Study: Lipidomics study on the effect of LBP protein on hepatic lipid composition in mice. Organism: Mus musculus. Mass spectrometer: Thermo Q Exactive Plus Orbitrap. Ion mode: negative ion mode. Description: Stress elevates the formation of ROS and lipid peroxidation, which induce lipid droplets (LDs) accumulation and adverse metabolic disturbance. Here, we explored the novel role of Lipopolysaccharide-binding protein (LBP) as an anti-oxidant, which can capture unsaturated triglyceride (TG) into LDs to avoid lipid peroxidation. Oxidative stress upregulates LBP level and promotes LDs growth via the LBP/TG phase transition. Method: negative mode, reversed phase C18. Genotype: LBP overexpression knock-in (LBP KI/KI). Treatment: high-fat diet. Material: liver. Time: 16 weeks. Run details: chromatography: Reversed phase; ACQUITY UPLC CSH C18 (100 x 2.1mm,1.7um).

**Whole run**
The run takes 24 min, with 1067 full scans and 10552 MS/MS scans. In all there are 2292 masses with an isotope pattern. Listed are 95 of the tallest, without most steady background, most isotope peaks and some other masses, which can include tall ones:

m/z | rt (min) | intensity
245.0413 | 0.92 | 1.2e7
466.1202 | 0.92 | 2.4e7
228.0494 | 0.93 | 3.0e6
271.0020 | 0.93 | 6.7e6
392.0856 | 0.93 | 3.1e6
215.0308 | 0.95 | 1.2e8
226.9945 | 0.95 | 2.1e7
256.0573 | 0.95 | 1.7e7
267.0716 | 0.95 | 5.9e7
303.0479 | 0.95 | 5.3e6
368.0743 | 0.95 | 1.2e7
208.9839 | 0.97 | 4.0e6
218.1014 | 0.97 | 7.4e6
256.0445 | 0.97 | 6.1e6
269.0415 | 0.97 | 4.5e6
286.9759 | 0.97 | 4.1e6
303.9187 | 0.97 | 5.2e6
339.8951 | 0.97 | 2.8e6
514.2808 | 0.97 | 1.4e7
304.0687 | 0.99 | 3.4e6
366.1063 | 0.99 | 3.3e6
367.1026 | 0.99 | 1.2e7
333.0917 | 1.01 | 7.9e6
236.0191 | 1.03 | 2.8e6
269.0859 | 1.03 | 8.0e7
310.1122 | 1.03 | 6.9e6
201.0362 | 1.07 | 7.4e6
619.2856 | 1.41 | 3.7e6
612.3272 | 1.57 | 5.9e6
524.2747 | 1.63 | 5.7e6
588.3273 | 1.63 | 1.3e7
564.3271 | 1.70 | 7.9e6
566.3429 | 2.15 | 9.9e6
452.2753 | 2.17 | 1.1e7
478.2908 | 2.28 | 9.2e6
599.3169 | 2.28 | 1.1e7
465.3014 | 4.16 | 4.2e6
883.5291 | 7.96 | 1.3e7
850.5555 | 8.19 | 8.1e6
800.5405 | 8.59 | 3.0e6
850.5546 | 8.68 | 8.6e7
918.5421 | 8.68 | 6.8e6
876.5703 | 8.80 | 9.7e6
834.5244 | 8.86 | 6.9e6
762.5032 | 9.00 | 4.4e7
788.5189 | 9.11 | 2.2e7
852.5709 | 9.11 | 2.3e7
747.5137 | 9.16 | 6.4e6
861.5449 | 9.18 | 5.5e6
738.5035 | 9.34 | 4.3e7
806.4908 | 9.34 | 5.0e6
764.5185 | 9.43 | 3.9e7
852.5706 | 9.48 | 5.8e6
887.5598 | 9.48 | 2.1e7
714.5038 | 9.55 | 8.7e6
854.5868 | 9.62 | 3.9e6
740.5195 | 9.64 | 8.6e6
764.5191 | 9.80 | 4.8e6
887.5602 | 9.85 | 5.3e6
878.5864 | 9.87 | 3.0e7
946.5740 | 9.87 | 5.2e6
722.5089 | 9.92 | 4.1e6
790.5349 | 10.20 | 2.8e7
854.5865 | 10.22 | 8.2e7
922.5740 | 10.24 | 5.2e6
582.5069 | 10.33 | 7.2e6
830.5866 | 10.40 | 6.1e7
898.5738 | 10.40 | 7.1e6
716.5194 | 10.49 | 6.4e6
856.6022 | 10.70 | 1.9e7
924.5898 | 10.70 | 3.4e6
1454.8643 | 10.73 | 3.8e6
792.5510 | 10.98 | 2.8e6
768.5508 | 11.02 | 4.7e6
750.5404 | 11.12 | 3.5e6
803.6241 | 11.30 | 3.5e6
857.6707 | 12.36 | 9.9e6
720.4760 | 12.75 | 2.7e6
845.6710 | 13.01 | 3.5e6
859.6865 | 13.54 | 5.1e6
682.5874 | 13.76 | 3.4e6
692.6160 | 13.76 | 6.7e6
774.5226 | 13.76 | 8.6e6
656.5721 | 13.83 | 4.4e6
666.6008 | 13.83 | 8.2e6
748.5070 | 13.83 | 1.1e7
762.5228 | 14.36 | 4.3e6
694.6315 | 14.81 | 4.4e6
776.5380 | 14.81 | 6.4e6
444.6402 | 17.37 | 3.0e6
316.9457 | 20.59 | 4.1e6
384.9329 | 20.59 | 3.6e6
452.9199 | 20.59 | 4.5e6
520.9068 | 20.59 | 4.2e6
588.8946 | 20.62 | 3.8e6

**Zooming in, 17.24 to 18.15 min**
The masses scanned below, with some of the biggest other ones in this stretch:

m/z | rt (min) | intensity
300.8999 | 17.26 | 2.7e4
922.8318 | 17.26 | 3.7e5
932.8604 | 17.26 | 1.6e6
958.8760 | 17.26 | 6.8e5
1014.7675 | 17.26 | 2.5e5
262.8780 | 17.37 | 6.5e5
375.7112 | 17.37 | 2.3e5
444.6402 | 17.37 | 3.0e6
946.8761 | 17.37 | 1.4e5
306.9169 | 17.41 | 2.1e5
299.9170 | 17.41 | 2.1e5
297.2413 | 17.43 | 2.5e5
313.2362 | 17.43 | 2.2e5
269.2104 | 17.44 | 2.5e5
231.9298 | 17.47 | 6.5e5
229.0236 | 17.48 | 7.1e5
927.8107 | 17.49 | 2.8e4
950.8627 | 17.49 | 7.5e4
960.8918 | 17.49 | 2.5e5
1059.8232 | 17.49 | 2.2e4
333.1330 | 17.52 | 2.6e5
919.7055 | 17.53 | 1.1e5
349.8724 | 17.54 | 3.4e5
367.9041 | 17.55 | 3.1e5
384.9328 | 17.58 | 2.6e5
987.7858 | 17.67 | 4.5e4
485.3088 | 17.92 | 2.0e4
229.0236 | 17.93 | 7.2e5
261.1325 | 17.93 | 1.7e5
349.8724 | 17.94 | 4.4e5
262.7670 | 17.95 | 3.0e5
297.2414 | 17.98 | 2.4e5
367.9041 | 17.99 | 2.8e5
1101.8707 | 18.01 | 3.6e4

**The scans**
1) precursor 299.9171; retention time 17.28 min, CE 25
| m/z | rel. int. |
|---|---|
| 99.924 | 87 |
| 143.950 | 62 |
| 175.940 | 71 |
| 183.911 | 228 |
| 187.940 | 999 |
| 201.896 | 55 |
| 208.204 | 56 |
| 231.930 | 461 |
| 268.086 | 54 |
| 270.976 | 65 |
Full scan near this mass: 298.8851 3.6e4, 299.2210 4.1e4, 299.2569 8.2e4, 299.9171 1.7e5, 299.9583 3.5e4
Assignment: Likely inorganic or metal-containing ion. Estimated probability 0.80.

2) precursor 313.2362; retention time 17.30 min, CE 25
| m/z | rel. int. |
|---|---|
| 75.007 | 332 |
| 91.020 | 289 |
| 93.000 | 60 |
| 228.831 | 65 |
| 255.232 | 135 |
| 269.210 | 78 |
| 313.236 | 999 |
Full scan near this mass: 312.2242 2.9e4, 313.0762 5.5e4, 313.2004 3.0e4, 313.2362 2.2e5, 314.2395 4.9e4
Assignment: Tentative composition C18H33O4-. A better scan would help confirm this.

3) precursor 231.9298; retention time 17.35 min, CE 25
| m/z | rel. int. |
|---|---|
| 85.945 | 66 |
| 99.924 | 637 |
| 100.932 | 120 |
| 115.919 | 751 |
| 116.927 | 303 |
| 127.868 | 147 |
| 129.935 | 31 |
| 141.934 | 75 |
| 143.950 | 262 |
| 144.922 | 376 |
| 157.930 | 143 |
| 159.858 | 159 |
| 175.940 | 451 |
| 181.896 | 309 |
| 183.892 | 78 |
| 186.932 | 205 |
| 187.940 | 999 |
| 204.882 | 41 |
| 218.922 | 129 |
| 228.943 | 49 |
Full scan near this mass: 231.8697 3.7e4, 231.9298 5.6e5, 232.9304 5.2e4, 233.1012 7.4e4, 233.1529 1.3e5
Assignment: Likely inorganic or metal-containing ion. Estimated probability 0.80.

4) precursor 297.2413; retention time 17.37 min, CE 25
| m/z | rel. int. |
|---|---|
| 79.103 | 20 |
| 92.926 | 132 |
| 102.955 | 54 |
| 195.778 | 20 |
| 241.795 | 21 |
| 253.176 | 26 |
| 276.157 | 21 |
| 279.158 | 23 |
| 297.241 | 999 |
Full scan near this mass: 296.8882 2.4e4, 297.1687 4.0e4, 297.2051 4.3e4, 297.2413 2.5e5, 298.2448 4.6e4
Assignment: Tentative composition C18H33O3-. A better scan would help confirm this.

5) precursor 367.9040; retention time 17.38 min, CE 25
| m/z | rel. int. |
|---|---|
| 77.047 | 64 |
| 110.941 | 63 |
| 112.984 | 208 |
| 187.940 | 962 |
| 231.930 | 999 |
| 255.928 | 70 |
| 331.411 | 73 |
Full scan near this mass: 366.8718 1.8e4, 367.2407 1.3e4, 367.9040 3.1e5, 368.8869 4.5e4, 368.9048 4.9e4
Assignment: Likely inorganic or metal-containing ion. Estimated probability 0.80.

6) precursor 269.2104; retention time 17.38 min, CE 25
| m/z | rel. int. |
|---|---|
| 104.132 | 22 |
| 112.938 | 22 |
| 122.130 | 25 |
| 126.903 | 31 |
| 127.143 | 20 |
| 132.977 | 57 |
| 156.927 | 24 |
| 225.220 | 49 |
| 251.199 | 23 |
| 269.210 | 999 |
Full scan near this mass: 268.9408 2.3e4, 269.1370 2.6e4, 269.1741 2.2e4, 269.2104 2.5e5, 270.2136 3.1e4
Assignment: Tentative composition C16H29O3-. A better scan would help confirm this.

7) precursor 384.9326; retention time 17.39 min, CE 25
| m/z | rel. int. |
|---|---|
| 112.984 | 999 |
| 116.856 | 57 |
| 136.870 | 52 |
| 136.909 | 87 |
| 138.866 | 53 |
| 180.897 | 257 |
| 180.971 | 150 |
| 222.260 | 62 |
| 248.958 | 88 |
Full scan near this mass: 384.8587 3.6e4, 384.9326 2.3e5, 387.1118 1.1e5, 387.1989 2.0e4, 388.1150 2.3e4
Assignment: Likely inorganic or metal-containing ion. Estimated probability 0.80.

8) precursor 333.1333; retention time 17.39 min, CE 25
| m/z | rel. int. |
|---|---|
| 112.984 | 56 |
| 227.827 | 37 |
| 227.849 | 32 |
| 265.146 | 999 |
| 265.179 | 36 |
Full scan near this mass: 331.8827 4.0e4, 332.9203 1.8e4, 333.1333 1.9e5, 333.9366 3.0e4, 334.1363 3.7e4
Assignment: [M-H+HCOONa]- of C12H26O4S; probably Dodecyl sulfate, CCCCCCCCCCCCOS(=O)(=O)O or a near isomer. This ion alone may not settle the call. Estimated probability 0.75.
Annotated peaks:
  265.146 C12H25O4S- (loss of CHNaO2)
  112.984 C2H2NaO4-

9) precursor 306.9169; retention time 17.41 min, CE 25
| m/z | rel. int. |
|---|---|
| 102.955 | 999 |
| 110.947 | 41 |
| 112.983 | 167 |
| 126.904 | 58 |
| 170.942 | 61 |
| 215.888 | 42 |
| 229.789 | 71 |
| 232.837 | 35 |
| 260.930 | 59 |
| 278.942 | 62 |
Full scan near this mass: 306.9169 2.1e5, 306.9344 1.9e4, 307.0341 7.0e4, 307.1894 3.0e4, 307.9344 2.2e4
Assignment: Likely inorganic or metal-containing ion. Estimated probability 0.80.

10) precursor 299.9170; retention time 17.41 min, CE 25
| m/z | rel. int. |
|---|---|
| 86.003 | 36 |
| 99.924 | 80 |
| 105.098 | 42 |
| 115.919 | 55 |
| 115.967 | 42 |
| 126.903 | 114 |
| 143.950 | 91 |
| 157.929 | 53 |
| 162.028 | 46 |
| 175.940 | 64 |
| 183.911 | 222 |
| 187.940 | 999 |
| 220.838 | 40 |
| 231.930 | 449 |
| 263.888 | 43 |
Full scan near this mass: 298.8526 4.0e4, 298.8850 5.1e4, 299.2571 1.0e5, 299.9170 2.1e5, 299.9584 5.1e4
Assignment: Likely inorganic or metal-containing ion. Estimated probability 0.80.

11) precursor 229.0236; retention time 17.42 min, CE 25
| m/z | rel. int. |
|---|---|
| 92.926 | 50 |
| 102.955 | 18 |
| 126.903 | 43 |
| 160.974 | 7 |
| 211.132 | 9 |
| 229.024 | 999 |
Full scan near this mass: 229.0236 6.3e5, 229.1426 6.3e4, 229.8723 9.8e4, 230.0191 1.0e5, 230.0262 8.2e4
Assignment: Likely inorganic or metal-containing ion. Estimated probability 0.80.

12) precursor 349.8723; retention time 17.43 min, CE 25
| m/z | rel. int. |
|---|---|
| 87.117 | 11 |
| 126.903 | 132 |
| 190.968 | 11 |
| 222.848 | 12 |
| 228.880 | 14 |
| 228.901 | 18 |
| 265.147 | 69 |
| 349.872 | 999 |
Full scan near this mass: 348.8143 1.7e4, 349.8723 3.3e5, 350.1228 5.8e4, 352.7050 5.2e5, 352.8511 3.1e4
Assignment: Likely inorganic or metal-containing ion. Estimated probability 0.80.

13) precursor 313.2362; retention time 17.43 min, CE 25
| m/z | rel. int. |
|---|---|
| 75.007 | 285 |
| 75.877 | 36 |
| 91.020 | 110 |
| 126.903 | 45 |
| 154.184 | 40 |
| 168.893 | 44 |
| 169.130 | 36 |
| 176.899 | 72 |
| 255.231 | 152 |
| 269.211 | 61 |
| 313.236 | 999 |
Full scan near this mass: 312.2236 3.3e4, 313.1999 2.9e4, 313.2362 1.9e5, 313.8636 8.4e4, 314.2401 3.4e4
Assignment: Tentative composition C18H33O4-. A better scan would help confirm this.

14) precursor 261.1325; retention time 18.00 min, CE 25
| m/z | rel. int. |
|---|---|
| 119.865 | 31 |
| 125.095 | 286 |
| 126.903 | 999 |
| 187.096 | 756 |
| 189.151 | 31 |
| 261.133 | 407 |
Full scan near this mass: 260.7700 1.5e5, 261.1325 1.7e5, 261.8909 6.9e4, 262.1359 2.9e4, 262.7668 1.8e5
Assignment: Tentative composition C12H21O6-. A better scan would help confirm this.

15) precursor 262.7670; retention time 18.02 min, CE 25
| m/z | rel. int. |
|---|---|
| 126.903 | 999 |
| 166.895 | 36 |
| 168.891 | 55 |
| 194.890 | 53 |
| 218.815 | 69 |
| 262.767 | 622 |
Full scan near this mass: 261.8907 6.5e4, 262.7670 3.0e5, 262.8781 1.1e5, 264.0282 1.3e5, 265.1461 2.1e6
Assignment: Likely inorganic or metal-containing ion. Estimated probability 0.80.

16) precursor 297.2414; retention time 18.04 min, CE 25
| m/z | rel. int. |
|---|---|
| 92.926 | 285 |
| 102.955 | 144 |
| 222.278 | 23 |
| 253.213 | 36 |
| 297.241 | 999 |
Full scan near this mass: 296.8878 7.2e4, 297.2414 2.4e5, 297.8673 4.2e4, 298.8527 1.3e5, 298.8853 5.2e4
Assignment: Composition C18H33O3-; not identified further. A better scan would help confirm this.

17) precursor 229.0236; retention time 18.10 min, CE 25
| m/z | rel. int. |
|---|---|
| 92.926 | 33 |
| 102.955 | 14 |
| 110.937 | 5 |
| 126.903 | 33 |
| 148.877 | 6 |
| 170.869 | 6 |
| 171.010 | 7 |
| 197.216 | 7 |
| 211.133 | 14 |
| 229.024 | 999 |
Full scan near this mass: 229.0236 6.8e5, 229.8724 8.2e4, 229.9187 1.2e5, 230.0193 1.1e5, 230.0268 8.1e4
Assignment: Likely inorganic or metal-containing ion. Estimated probability 0.80.

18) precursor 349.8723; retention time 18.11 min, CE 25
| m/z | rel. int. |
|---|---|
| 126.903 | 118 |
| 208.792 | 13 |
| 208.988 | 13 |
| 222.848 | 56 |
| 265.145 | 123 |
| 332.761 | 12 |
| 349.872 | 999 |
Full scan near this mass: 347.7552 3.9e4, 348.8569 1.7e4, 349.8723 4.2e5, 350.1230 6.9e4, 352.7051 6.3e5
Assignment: Likely inorganic or metal-containing ion. Estimated probability 0.80.

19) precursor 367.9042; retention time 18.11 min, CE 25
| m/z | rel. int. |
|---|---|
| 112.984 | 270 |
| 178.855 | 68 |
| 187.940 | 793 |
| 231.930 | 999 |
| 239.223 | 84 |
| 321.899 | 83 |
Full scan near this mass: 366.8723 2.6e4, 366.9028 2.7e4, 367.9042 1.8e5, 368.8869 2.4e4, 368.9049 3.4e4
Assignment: Likely inorganic or metal-containing ion. Estimated probability 0.80.

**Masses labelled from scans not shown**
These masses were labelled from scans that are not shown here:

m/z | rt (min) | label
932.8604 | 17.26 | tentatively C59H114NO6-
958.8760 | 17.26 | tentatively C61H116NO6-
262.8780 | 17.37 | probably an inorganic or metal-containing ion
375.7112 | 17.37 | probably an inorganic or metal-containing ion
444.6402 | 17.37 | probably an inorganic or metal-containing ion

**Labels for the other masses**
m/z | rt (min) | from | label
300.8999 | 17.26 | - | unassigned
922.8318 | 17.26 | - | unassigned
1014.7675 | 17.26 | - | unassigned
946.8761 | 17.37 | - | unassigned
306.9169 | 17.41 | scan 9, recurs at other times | probably an inorganic or metal-containing ion (perhaps background, or a peak's tail)
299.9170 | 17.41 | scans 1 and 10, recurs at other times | probably an inorganic or metal-containing ion (perhaps background, or a peak's tail)
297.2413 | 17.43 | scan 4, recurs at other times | tentatively C18H33O3- (perhaps background, or a peak's tail)
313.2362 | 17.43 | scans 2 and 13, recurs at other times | tentatively C18H33O4- (perhaps background, or a peak's tail)
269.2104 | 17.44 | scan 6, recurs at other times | tentatively C16H29O3- (perhaps background, or a peak's tail)
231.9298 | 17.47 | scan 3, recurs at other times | probably an inorganic or metal-containing ion (perhaps background, or a peak's tail)
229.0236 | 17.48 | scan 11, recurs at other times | probably an inorganic or metal-containing ion (perhaps background, or a peak's tail)
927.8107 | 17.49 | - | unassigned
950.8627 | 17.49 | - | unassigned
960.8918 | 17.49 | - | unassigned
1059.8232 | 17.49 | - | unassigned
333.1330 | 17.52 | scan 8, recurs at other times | likely Dodecyl sulfate or an isomer, C12H26O4S [M-H+HCOONa]-, usually a lab contaminant (perhaps background, or a peak's tail)
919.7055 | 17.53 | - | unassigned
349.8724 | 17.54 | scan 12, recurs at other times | probably an inorganic or metal-containing ion (perhaps background, or a peak's tail)
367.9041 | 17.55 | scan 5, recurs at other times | probably an inorganic or metal-containing ion (perhaps background, or a peak's tail)
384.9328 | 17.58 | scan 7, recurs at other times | probably an inorganic or metal-containing ion (perhaps background, or a peak's tail)
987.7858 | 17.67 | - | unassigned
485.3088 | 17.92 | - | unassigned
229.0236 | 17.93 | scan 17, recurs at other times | probably an inorganic or metal-containing ion (perhaps background, or a peak's tail)
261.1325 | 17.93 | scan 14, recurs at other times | tentatively C12H21O6- (perhaps background, or a peak's tail)
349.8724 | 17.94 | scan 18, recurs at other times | probably an inorganic or metal-containing ion (perhaps background, or a peak's tail)
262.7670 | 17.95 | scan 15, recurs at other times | probably an inorganic or metal-containing ion (perhaps background, or a peak's tail)
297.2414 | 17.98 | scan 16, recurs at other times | probably C18H33O3- (perhaps background, or a peak's tail)
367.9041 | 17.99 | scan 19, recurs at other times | probably an inorganic or metal-containing ion (perhaps background, or a peak's tail)
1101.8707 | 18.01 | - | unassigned